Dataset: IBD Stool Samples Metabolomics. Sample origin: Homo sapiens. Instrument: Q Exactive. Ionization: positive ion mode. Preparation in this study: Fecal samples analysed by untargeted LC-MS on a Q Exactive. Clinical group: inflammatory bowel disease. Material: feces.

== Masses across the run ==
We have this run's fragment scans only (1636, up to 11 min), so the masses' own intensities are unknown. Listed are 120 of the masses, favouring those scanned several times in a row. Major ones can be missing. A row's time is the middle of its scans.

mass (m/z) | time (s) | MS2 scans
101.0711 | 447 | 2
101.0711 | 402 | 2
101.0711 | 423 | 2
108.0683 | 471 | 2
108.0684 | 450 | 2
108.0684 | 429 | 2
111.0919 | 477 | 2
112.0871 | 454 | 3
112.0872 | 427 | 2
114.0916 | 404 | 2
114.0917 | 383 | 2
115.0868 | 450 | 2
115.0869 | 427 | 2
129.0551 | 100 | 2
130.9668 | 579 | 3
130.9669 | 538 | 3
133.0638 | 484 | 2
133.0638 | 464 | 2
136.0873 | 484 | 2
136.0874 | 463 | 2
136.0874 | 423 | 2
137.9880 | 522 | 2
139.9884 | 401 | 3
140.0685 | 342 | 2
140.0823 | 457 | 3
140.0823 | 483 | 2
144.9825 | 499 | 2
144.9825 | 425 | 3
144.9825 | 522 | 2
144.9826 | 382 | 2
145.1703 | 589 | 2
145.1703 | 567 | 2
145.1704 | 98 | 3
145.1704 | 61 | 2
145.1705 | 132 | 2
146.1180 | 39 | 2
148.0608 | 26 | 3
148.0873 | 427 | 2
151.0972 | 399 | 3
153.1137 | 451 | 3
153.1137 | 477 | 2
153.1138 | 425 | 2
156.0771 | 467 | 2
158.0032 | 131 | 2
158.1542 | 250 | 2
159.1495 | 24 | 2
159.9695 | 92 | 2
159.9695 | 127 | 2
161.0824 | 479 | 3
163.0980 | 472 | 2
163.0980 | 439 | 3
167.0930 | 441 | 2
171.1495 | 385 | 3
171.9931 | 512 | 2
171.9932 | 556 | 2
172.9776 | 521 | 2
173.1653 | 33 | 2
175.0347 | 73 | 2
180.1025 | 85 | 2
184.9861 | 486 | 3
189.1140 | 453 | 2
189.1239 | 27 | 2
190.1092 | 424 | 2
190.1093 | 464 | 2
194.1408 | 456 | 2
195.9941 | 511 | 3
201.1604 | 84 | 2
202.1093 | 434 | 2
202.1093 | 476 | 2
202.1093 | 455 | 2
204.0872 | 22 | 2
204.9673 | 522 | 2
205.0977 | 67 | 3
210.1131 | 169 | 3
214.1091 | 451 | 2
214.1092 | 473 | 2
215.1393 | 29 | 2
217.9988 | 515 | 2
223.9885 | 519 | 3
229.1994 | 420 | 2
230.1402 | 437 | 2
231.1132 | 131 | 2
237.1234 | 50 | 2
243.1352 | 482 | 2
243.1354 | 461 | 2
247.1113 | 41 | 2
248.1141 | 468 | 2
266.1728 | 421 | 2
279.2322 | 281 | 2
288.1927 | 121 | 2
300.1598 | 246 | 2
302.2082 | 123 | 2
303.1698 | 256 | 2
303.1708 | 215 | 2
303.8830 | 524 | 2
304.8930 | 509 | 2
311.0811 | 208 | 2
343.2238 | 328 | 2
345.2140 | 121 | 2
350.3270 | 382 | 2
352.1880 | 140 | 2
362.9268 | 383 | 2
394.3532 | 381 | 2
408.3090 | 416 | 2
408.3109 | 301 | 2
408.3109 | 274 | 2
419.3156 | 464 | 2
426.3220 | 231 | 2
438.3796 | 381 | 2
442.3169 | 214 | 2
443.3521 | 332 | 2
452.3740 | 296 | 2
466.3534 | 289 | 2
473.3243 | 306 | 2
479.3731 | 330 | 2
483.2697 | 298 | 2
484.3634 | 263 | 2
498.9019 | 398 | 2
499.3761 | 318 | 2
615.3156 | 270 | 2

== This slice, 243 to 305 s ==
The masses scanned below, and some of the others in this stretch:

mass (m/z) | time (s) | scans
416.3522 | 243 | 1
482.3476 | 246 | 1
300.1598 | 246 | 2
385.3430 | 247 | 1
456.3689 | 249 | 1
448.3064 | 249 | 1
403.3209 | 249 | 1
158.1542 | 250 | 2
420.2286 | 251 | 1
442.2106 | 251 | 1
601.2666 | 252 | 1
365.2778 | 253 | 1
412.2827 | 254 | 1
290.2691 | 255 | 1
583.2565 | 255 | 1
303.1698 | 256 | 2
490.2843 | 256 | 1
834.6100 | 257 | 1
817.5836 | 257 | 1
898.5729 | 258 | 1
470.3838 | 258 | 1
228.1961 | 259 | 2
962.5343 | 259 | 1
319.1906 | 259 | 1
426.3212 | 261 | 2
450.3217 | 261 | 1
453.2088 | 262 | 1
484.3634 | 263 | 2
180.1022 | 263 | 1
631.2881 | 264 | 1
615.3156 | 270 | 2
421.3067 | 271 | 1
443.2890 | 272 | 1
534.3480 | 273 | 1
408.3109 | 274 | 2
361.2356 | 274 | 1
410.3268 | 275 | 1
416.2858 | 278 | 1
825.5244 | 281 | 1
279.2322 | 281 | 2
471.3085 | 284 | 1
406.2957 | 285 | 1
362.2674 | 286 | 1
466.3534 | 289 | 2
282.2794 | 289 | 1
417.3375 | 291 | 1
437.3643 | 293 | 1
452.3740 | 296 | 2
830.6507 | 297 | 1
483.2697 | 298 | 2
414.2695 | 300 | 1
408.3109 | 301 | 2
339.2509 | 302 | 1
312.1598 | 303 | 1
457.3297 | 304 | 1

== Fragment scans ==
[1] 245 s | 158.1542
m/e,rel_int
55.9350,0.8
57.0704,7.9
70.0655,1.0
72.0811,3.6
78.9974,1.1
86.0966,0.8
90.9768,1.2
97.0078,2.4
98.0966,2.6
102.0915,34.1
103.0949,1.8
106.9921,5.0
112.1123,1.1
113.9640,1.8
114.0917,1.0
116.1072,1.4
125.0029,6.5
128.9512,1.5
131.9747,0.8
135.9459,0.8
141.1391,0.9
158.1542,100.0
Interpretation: Ion formula C9H20NO+; adduct and structure open. (p = 1.00).
Assigned peaks: 158.1542: C9H20NO+ precursor | 116.1072: C6H14NO+ (loss of C3H6) | 102.0915: C5H12NO+ (loss of C4H8) | 98.0966: C6H12N+ (loss of C3H8O) | 72.0811: C4H10N+ (loss of C5H10O) | 57.0704: C4H9+ (loss of C5H11NO)

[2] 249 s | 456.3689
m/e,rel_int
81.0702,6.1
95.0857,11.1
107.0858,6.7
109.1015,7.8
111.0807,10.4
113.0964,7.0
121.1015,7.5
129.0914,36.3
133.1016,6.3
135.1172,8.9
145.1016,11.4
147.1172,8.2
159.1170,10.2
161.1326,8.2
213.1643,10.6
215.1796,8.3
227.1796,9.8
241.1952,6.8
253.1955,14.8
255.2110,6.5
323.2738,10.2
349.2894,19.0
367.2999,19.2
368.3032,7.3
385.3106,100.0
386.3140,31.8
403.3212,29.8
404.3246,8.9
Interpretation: [M+NH4]+ of C26H46O5; a weak lead is CC(O)C(O)CCC(C)C1CCC2C3C(O)CC4CC(O)CCC4(C)C3CC(O)C12C or something close to it. (p = 0.52). Class: Steroids and steroid derivatives.
Possible structures for C26H46O5 [M+NH4]+ (probability): CC(O)C(O)CCC(C)C1CCC2C3C(O)CC4CC(O)CCC4(C)C3CC(O)C12C: 0.22 | CC(CCC(O)CCO)C1CCC2C3C(O)CC4CC(O)CCC4(C)C3CC(O)C12C: 0.13 | other: 0.65
Assigned peaks: 403.3212: C26H43O3+ (loss of 2 H2O + NH3) | 385.3106: C26H41O2+ | 367.2999: C26H39O+ | 323.2738: C24H35+ | 241.1952: C18H25+ | 227.1796: C17H23+ | 215.1796: C16H23+ | 213.1643: C16H21+ | 161.1326: C12H17+ | 159.1170: C12H15+ | 147.1172: C11H15+ | 145.1016: C11H13+ | 135.1172: C10H15+ | 133.1016: C10H13+ | 129.0914: C7H13O2+ | 121.1015: C9H13+ | 113.0964: C7H13O+ | 111.0807: C7H11O+ | 109.1015: C8H13+ | 107.0858: C8H11+ | 95.0857: C7H11+ | 81.0702: C6H9+

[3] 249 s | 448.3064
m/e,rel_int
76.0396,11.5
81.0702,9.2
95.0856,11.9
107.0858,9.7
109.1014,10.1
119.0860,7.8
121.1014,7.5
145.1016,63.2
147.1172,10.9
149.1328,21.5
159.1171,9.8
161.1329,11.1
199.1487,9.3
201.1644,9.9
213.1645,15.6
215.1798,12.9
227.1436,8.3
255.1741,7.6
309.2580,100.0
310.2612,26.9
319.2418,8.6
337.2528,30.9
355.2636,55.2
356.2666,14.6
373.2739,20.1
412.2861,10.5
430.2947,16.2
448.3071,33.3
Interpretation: Ion formula C26H42NO5+; adduct and structure open. (p = 1.00). Class: Steroids and steroid derivatives.
Assigned peaks: 448.3071: C26H42NO5+ precursor | 430.2947: C26H40NO4+ (loss of H2O) | 412.2861: C26H38NO3+ (loss of 2 H2O) | 373.2739: C24H37O3+ (loss of C2H5NO2) | 355.2636: C24H35O2+ (loss of C2H7NO3) | 337.2528: C24H33O+ | 319.2418: C24H31+ | 309.2580: C23H33+ (loss of C3H9NO5) | 255.1741: C18H23O+ (loss of C8H19NO4) | 227.1436: C16H19O+ | 215.1798: C16H23+ | 213.1645: C16H21+ | 201.1644: C15H21+ | 199.1487: C15H19+ | 161.1329: C12H17+ | 159.1171: C12H15+ | 149.1328: C11H17+ | 147.1172: C11H15+ | 145.1016: C11H13+ | 121.1014: C9H13+ | 119.0860: C9H11+ | 109.1014: C8H13+ | 107.0858: C8H11+ | 95.0856: C7H11+ | 81.0702: C6H9+ | 76.0396: C2H6NO2+

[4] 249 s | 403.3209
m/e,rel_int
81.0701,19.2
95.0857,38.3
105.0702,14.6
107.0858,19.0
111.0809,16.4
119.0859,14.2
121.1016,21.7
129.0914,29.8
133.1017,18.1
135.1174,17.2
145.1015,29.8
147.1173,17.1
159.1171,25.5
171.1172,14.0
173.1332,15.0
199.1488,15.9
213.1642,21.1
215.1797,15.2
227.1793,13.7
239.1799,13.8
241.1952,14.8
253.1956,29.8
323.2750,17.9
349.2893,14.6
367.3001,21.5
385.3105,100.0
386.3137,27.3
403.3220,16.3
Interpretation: Appears at about the same time as scan 2, and together they fit one molecule, C26H46O5, as [M+NH4]+ there and [M+H-2H2O]+ here. So this ion is probably C26H43O3+.
Assigned peaks: 403.3220: C26H43O3+ precursor | 385.3105: C26H41O2+ (loss of H2O) | 367.3001: C26H39O+ (loss of 2 H2O) | 349.2893: C26H37+ (loss of 3 H2O) | 323.2750: C24H35+ | 241.1952: C18H25+ (loss of C8H18O3) | 227.1793: C17H23+ (loss of C9H20O3) | 215.1797: C16H23+ (loss of C10H20O3) | 213.1642: C16H21+ (loss of C10H22O3) | 199.1488: C15H19+ | 173.1332: C13H17+ | 171.1172: C13H15+ | 159.1171: C12H15+ | 147.1173: C11H15+ | 145.1015: C11H13+ | 135.1174: C10H15+ | 133.1017: C10H13+ | 129.0914: C7H13O2+ | 121.1016: C9H13+ | 119.0859: C9H11+ | 111.0809: C7H11O+ | 107.0858: C8H11+ | 105.0702: C8H9+ | 95.0857: C7H11+ | 81.0701: C6H9+

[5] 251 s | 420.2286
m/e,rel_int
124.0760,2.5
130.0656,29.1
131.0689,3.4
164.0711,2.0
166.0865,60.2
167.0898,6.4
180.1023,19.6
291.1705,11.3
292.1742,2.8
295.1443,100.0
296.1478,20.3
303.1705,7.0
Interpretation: Best ion formula, uncertain: C25H30N3O3+. (p = 0.61).
Assigned peaks: 303.1705: C17H23N2O3+ (loss of C8H7N) | 295.1443: C18H19N2O2+ (loss of C7H11NO) | 291.1705: C16H23N2O3+ (loss of C9H7N) | 180.1023: C10H14NO2+ | 166.0865: C9H12NO2+ | 130.0656: C9H8N+

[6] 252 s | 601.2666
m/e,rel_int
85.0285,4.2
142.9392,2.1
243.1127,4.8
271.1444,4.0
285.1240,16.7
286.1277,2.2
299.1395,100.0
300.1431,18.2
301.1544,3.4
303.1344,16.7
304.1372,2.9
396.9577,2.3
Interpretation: Ion formula C33H37N4O7+; adduct and structure open. (p = 0.95). Class: Tetrapyrroles and derivatives.
Assigned peaks: 303.1344: C16H19N2O4+ | 299.1395: C17H19N2O3+ | 285.1240: C16H17N2O3+ | 243.1127: C14H15N2O2+ | 85.0285: C4H5O2+

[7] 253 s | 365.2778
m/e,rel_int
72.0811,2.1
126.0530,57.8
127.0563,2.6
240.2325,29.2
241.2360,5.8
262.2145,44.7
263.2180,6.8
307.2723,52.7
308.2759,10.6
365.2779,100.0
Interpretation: Lauramidopropyl betaine, CCCCCCCCCCCC(=O)NCCC[N+](C)(C)CC(=O)[O-] or a close isomer (C19H38N2O3, [M+Na]+). (p = 0.92). Class: Carboxylic acids and derivatives.
Assigned peaks: 365.2779: C19H38N2NaO3+ precursor | 307.2723: C17H36N2NaO+ (loss of C2H2O2) | 262.2145: C15H29NNaO+ (loss of C4H9NO2) | 240.2325: C15H30NO+ (loss of C4H8NNaO2) | 126.0530: C4H9NNaO2+

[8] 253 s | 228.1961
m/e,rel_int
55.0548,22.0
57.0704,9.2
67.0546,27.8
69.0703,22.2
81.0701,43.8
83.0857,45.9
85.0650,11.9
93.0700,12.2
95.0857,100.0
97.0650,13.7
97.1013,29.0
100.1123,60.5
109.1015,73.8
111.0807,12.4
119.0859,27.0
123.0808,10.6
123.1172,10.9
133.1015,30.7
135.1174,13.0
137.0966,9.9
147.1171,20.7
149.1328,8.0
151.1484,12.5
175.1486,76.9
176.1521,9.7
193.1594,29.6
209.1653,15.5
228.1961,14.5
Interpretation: Ion formula C13H26NO2+; adduct and structure open. (p = 1.00). Class: Fatty Acyls.
Assigned peaks: 228.1961: C13H26NO2+ precursor | 193.1594: C13H21O+ (loss of H2O + NH3) | 175.1486: C13H19+ (loss of 2 H2O + NH3) | 151.1484: C11H19+ (loss of C2H7NO2) | 149.1328: C11H17+ | 147.1171: C11H15+ | 135.1174: C10H15+ | 133.1015: C10H13+ | 123.1172: C9H15+ (loss of C4H11NO2) | 123.0808: C8H11O+ | 119.0859: C9H11+ | 111.0807: C7H11O+ (loss of C6H15NO) | 109.1015: C8H13+ (loss of C5H13NO2) | 100.1123: C6H14N+ (loss of C7H12O2) | 97.1013: C7H13+ (loss of C6H13NO2) | 97.0650: C6H9O+ (loss of C7H17NO) | 95.0857: C7H11+ (loss of C6H15NO2) | 93.0700: C7H9+ | 85.0650: C5H9O+ (loss of C8H17NO) | 83.0857: C6H11+ (loss of C7H15NO2) | 81.0701: C6H9+ (loss of C7H17NO2) | 69.0703: C5H9+ (loss of C8H17NO2) | 67.0546: C5H7+ (loss of C8H19NO2) | 57.0704: C4H9+ (loss of C9H17NO2) | 55.0548: C4H7+ (loss of C9H19NO2)

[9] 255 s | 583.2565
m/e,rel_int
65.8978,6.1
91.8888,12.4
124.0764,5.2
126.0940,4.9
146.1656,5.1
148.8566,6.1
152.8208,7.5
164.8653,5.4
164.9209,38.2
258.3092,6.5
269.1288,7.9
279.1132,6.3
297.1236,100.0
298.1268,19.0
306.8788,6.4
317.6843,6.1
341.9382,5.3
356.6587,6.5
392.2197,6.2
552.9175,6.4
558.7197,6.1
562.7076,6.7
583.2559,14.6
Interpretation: Ion formula C33H35N4O6+; adduct and structure open. (p = 0.92).
Assigned peaks: 583.2559: C33H35N4O6+ precursor | 297.1236: C17H17N2O3+ | 279.1132: C17H15N2O2+ | 269.1288: C16H17N2O2+ | 146.1656: C7H20N3+ | 124.0764: C7H10NO+

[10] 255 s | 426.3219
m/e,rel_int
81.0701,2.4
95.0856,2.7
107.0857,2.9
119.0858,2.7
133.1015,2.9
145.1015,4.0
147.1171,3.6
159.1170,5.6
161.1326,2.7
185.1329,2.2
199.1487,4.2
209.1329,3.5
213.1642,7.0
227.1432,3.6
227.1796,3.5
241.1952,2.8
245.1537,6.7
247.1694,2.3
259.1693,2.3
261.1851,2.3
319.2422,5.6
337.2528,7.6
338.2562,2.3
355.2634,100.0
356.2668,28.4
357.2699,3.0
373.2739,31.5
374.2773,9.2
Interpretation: cholic acid, C24H40O5, [M+NH4]+, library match (level 2). SMILES CC(CCC(=O)O)C1CCC2C3C(O)CC4CC(O)CCC4(C)C3CC(O)C12C.
Assigned peaks: 373.2739: C24H37O3+ (loss of 2 H2O + NH3) | 355.2634: C24H35O2+ | 337.2528: C24H33O+ | 227.1796: C17H23+ | 227.1432: C16H19O+ | 213.1642: C16H21+ | 209.1329: C16H17+ | 199.1487: C15H19+ | 185.1329: C14H17+ | 161.1326: C12H17+ | 159.1170: C12H15+ | 147.1171: C11H15+ | 145.1015: C11H13+ | 133.1015: C10H13+ | 119.0858: C9H11+ | 107.0857: C8H11+ | 95.0856: C7H11+ | 81.0701: C6H9+

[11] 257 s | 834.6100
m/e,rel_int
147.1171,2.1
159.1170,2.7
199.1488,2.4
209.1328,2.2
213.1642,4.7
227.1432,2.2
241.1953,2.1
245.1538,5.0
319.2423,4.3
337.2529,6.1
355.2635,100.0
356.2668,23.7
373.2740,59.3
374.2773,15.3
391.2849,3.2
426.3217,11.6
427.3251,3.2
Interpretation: Comes out with scan 10, and the two masses fit one molecule, C24H40O5, as [M+NH4]+ there and [2M+NH4]+ here. The ion is then C48H84NO10+.
Assigned peaks: 426.3217: C24H44NO5+ | 373.2740: C24H37O3+ | 355.2635: C24H35O2+ | 337.2529: C24H33O+ | 319.2423: C24H31+ | 245.1538: C16H21O2+ | 213.1642: C16H21+

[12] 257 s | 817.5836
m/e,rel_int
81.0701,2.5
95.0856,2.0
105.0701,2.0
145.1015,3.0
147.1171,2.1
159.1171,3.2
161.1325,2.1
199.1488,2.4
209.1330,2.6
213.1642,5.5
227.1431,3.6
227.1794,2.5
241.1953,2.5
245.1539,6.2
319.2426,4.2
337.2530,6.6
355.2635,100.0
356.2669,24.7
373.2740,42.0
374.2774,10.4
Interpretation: Appears at about the same time as scan 10, and the two masses fit one molecule, C24H40O5, as [M+NH4]+ there and [2M+H]+ here. That would make the ion C48H81O10+.
Assigned peaks: 373.2740: C24H37O3+ | 355.2635: C24H35O2+ | 337.2530: C24H33O+ | 319.2426: C24H31+ | 245.1539: C16H21O2+ | 213.1642: C16H21+

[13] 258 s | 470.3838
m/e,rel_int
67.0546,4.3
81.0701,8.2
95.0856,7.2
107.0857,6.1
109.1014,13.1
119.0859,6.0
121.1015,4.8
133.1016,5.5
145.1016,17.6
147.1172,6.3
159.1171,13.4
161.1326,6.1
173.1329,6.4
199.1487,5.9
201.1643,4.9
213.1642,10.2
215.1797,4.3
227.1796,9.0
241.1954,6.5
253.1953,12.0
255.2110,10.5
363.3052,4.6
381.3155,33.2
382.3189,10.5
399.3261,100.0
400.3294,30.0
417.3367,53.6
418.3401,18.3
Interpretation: Ion C27H52NO5+, likely [M+NH4]+ of C27H48O5; structure open. (p = 0.99). Class: Steroids and steroid derivatives.
Possible structures for C27H48O5 [M+NH4]+ (probability): 5beta-Bufol, CC(CCCC(C)(O)CO)C1CCC2C3C(O)CC4CC(O)CCC4(C)C3CC(O)C12C: 0.14 | 5b-Cholestane-3a,7a,12a,24,25-pentol, CC(CCC(O)C(C)(C)O)C1CCC2C3C(O)CC4CC(O)CCC4(C)C3CC(O)C12C: 0.08 | 5b-Cholestane-3a,7a,12a,23R,25-pentol, CC(CC(O)CC(C)(C)O)C1CCC2C3C(O)CC4CC(O)CCC4(C)C3CC(O)C12C: 0.05 | 5beta-cholestane-3alpha,7alpha,12alpha,24,26-pentol, CC(CO)C(O)CCC(C)C1CCC2C3C(O)CC4CC(O)CCC4(C)C3CC(O)C12C: 0.04 | other: 0.69
Assigned peaks: 417.3367: C27H45O3+ (loss of 2 H2O + NH3) | 399.3261: C27H43O2+ | 381.3155: C27H41O+ | 255.2110: C19H27+ | 253.1953: C19H25+ | 241.1954: C18H25+ | 227.1796: C17H23+ | 215.1797: C16H23+ | 213.1642: C16H21+ | 201.1643: C15H21+ | 199.1487: C15H19+ | 173.1329: C13H17+ | 161.1326: C12H17+ | 159.1171: C12H15+ | 147.1172: C11H15+ | 145.1016: C11H13+ | 133.1016: C10H13+ | 121.1015: C9H13+ | 119.0859: C9H11+ | 109.1014: C8H13+ | 107.0857: C8H11+ | 95.0856: C7H11+ | 81.0701: C6H9+ | 67.0546: C5H7+

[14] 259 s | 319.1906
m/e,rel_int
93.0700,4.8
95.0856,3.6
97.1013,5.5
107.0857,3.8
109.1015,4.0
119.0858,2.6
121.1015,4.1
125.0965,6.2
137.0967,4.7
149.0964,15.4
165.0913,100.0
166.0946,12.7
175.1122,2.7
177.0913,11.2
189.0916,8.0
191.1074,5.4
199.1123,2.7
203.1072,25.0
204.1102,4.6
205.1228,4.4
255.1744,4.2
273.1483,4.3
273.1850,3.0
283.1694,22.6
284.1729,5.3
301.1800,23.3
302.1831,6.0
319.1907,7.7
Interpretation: Ion formula C19H27O4+; adduct and structure open. (p = 1.00).
Assigned peaks: 319.1907: C19H27O4+ precursor | 301.1800: C19H25O3+ (loss of H2O) | 283.1694: C19H23O2+ (loss of 2 H2O) | 273.1483: C17H21O3+ (loss of C2H6O) | 255.1744: C18H23O+ (loss of CH2O2 + H2O) | 205.1228: C13H17O2+ (loss of C6H10O2) | 203.1072: C13H15O2+ (loss of C6H12O2) | 191.1074: C12H15O2+ (loss of C7H12O2) | 189.0916: C12H13O2+ (loss of C7H14O2) | 177.0913: C11H13O2+ (loss of C8H14O2) | 165.0913: C10H13O2+ (loss of C9H14O2) | 149.0964: C10H13O+ (loss of C9H14O3) | 137.0967: C9H13O+ (loss of C10H14O3) | 125.0965: C8H13O+ (loss of C11H14O3) | 121.1015: C9H13+ (loss of C10H14O4) | 97.1013: C7H13+ | 93.0700: C7H9+

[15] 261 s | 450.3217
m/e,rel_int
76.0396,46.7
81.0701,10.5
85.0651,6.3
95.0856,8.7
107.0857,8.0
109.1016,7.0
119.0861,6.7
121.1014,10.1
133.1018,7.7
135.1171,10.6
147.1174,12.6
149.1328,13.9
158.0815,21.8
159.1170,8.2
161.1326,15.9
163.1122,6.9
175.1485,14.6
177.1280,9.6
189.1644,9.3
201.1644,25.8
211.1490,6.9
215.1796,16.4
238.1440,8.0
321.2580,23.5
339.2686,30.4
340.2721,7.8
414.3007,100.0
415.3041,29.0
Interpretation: Putatively Glycoursodeoxycholic acid (C26H43NO5, [M+H]+): CC(CCC(=O)NCC(=O)O)C1CCC2C3C(O)CC4CC(O)CCC4(C)C3CCC12C.
Assigned peaks: 414.3007: C26H40NO3+ (loss of 2 H2O) | 339.2686: C24H35O+ | 321.2580: C24H33+ | 238.1440: C13H20NO3+ | 215.1796: C16H23+ | 211.1490: C16H19+ | 201.1644: C15H21+ | 189.1644: C14H21+ | 177.1280: C12H17O+ | 175.1485: C13H19+ | 163.1122: C11H15O+ | 161.1326: C12H17+ | 159.1170: C12H15+ | 158.0815: C7H12NO3+ | 149.1328: C11H17+ | 147.1174: C11H15+ | 135.1171: C10H15+ | 133.1018: C10H13+ | 121.1014: C9H13+ | 119.0861: C9H11+ | 109.1016: C8H13+ | 107.0857: C8H11+ | 95.0856: C7H11+ | 85.0651: C5H9O+ | 81.0701: C6H9+ | 76.0396: C2H6NO2+

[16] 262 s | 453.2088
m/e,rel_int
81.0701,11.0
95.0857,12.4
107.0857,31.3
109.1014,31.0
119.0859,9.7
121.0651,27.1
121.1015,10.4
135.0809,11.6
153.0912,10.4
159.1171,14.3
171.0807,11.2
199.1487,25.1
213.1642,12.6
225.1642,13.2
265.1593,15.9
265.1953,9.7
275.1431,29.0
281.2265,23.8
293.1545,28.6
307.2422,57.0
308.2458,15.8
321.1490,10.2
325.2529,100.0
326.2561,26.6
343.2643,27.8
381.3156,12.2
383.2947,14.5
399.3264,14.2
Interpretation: Fragments with one fitting formula: 159.1171 C12H15+, 135.0809 C9H11O+, 121.1015 C9H13+, 121.0651 C8H9O+, 119.0859 C9H11+, 109.1014 C8H13+, 107.0857 C8H11+, 95.0857 C7H11+, 81.0701 C6H9+.

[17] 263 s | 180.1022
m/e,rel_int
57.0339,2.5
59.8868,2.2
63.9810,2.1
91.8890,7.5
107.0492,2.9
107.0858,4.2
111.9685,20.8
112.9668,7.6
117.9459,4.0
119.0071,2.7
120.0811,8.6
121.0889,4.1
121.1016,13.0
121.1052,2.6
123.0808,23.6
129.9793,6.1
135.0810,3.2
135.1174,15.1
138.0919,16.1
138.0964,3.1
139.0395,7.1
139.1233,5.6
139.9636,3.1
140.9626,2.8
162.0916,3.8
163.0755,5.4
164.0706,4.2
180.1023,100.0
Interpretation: Ion formula C10H14NO2+; adduct and structure open. (p = 1.00).
Assigned peaks: 180.1023: C10H14NO2+ precursor | 164.0706: C9H10NO2+ (loss of CH4) | 163.0755: C10H11O2+ (loss of NH3) | 162.0916: C10H12NO+ (loss of H2O) | 138.0919: C8H12NO+ (loss of C2H2O) | 135.0810: C9H11O+ (loss of CH3NO) | 123.0808: C8H11O+ (loss of C2H3NO) | 121.1016: C9H13+ (loss of CHNO2) | 121.0889: C8H11N+• | 120.0811: C8H10N+ (loss of C2H4O2) | 107.0858: C8H11+ (loss of C2H3NO2) | 107.0492: C7H7O+ (loss of C3H7NO) | 57.0339: C3H5O+ (loss of C7H9NO)

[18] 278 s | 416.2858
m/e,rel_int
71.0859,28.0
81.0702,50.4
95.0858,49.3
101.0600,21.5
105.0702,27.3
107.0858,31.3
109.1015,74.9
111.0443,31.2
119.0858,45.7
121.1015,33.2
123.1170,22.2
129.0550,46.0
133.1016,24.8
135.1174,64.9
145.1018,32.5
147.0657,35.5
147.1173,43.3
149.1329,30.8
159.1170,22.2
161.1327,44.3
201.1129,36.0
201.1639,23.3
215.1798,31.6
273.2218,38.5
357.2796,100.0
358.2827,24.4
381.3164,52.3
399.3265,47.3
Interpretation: Likely ChenoDeoxyCholic acid, CC(CCC(=O)O)C1CCC2C3C(O)CC4CC(O)CCC4(C)C3CCC12C or a close isomer (C24H40O4, [M+Na]+). (p = 0.78) Class: Steroids and steroid derivatives. What was isolated is the M+1 isotope of that ion.

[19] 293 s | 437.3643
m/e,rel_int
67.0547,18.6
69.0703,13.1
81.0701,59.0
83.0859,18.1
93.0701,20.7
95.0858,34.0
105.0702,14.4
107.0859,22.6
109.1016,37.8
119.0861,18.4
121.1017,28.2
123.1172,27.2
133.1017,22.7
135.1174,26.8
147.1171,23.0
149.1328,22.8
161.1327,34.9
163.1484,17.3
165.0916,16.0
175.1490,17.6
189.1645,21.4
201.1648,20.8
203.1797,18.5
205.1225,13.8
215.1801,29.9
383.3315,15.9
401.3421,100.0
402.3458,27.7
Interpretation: Ion C27H49O4+, likely [M+H]+ of C27H48O4; structure open. (p = 0.97). Class: Steroids and steroid derivatives.
Assigned peaks: 401.3421: C27H45O2+ (loss of 2 H2O) | 383.3315: C27H43O+ (loss of 3 H2O) | 215.1801: C16H23+ | 205.1225: C13H17O2+ | 203.1797: C15H23+ | 201.1648: C15H21+ | 189.1645: C14H21+ | 175.1490: C13H19+ | 165.0916: C10H13O2+ | 163.1484: C12H19+ | 161.1327: C12H17+ | 149.1328: C11H17+ | 147.1171: C11H15+ | 135.1174: C10H15+ | 133.1017: C10H13+ | 123.1172: C9H15+ | 121.1017: C9H13+ | 119.0861: C9H11+ | 109.1016: C8H13+ | 107.0859: C8H11+ | 105.0702: C8H9+ | 95.0858: C7H11+ | 93.0701: C7H9+ | 83.0859: C6H11+ | 81.0701: C6H9+ | 69.0703: C5H9+ | 67.0547: C5H7+

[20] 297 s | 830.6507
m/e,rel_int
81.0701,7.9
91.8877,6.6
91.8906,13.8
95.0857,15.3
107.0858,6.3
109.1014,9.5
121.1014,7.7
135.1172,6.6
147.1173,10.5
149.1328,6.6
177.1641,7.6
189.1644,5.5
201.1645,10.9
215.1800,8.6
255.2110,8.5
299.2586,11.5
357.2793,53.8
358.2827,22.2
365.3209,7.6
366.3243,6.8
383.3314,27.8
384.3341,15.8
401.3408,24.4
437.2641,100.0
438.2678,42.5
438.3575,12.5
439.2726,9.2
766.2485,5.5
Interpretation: Fragments with one fitting formula: 149.1328 C11H17+, 147.1173 C11H15+, 135.1172 C10H15+, 121.1014 C9H13+, 109.1014 C8H13+, 107.0858 C8H11+, 95.0857 C7H11+, 81.0701 C6H9+.

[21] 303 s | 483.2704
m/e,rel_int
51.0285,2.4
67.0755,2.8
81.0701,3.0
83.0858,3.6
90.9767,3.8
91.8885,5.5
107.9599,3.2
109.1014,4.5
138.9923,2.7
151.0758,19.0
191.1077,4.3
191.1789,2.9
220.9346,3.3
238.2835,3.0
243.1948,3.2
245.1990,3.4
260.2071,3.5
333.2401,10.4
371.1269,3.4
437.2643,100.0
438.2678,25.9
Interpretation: Formula candidates: C24H39N2O8+ 0.85. The first would be C24H38N2O8 as [M+H]+. Under C24H39N2O8+: fragments: 437.2643 C23H37N2O6+, 333.2401 C16H33N2O5+, 191.1077 C12H15O2+, 151.0758 C9H11O2+, 109.1014 C8H13+. Neutral losses: CH2O2 to 437.2643.

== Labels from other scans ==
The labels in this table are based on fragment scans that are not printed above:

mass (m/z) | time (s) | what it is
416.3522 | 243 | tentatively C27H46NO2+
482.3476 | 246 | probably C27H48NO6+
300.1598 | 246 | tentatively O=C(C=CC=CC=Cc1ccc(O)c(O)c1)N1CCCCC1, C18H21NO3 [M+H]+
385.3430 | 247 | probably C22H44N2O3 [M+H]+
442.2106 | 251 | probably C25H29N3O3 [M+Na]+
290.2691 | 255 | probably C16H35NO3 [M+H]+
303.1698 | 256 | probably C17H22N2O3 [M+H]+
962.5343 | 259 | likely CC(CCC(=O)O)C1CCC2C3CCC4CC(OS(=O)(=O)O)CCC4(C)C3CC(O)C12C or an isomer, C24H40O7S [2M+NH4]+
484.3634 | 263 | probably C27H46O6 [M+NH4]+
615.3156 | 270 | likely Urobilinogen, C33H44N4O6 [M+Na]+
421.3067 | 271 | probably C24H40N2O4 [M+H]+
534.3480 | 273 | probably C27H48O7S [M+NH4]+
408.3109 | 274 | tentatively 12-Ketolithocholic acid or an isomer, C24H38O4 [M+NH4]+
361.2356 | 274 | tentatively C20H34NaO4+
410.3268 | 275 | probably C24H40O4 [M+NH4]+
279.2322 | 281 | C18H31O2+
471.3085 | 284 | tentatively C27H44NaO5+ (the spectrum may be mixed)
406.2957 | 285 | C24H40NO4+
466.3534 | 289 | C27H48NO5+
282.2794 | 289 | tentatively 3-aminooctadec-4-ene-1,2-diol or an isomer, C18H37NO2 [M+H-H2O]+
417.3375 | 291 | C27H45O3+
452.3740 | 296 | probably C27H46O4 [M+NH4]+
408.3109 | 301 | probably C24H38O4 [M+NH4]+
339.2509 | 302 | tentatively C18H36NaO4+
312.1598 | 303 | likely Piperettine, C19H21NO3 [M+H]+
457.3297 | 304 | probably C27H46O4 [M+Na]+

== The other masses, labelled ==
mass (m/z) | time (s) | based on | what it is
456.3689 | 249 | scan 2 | tentatively CC(O)C(O)CCC(C)C1CCC2C3C(O)CC4CC(O)CCC4(C)C3CC(O)C12C or an isomer, C26H46O5 [M+NH4]+
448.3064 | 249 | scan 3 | C26H42NO5+
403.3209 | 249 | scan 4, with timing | probably [M+H-2H2O]+ of the molecule that gives 456.3689 (C26H46O5)
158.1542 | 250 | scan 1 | C9H20NO+
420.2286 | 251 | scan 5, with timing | probably [M+H]+ of the molecule that gives 442.2106 (C25H29N3O3)
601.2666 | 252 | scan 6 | C33H37N4O7+
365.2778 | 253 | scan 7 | Lauramidopropyl betaine or an isomer, C19H38N2O3 [M+Na]+, usually a lab contaminant
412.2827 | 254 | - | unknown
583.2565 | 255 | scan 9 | C33H35N4O6+
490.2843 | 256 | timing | probably [M+NH4]+ of the molecule that gives 962.5343 (C24H40O7S)
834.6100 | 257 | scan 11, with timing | probably [2M+NH4]+ of the molecule that gives 426.3212 (putatively cholic acid)
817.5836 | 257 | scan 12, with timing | probably [2M+H]+ of the molecule that gives 426.3212 (putatively cholic acid)
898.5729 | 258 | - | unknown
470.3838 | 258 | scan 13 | probably C27H48O5 [M+NH4]+
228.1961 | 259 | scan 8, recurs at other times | C13H26NO2+ (perhaps background, or a peak's tail)
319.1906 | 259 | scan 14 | C19H27O4+
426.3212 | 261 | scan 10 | putatively cholic acid, C24H40O5 [M+NH4]+
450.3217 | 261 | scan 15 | putatively Glycoursodeoxycholic acid, C26H43NO5 [M+H]+
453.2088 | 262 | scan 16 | unknown
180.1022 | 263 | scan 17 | C10H14NO2+
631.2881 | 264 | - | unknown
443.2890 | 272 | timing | probably [M+Na]+ of the molecule that gives 421.3067 (C24H40N2O4)
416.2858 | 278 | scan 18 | perhaps an isotope peak of C24H40NaO4+
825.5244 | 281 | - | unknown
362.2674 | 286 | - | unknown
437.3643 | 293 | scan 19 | probably C27H48O4 [M+H]+
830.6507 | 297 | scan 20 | unknown
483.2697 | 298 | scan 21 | unknown
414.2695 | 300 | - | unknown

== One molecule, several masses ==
- At 249 s, 2 masses probably come from one molecule, tentatively CC(O)C(O)CCC(C)C1CCC2C3C(O)CC4CC(O)CCC4(C)C3CC(O)C12C or an isomer (C26H46O5): 456.3689 [M+NH4]+ and 403.3209 [M+H-2H2O]+.
- At 251 s, 2 masses probably come from one molecule, C25H29N3O3: 442.2106 [M+Na]+ and 420.2286 [M+H]+.
- At 259 s, 2 masses probably come from one molecule, likely CC(CCC(=O)O)C1CCC2C3CCC4CC(OS(=O)(=O)O)CCC4(C)C3CC(O)C12C or an isomer (C24H40O7S): 962.5343 [2M+NH4]+ and 490.2843 [M+NH4]+.
- At 261 s, 3 masses probably come from one molecule, putatively cholic acid (C24H40O5): 426.3212 [M+NH4]+, 817.5836 [2M+H]+ and 834.6100 [2M+NH4]+.
- At 271 s, 2 masses probably come from one molecule, C24H40N2O4: 421.3067 [M+H]+ and 443.2890 [M+Na]+.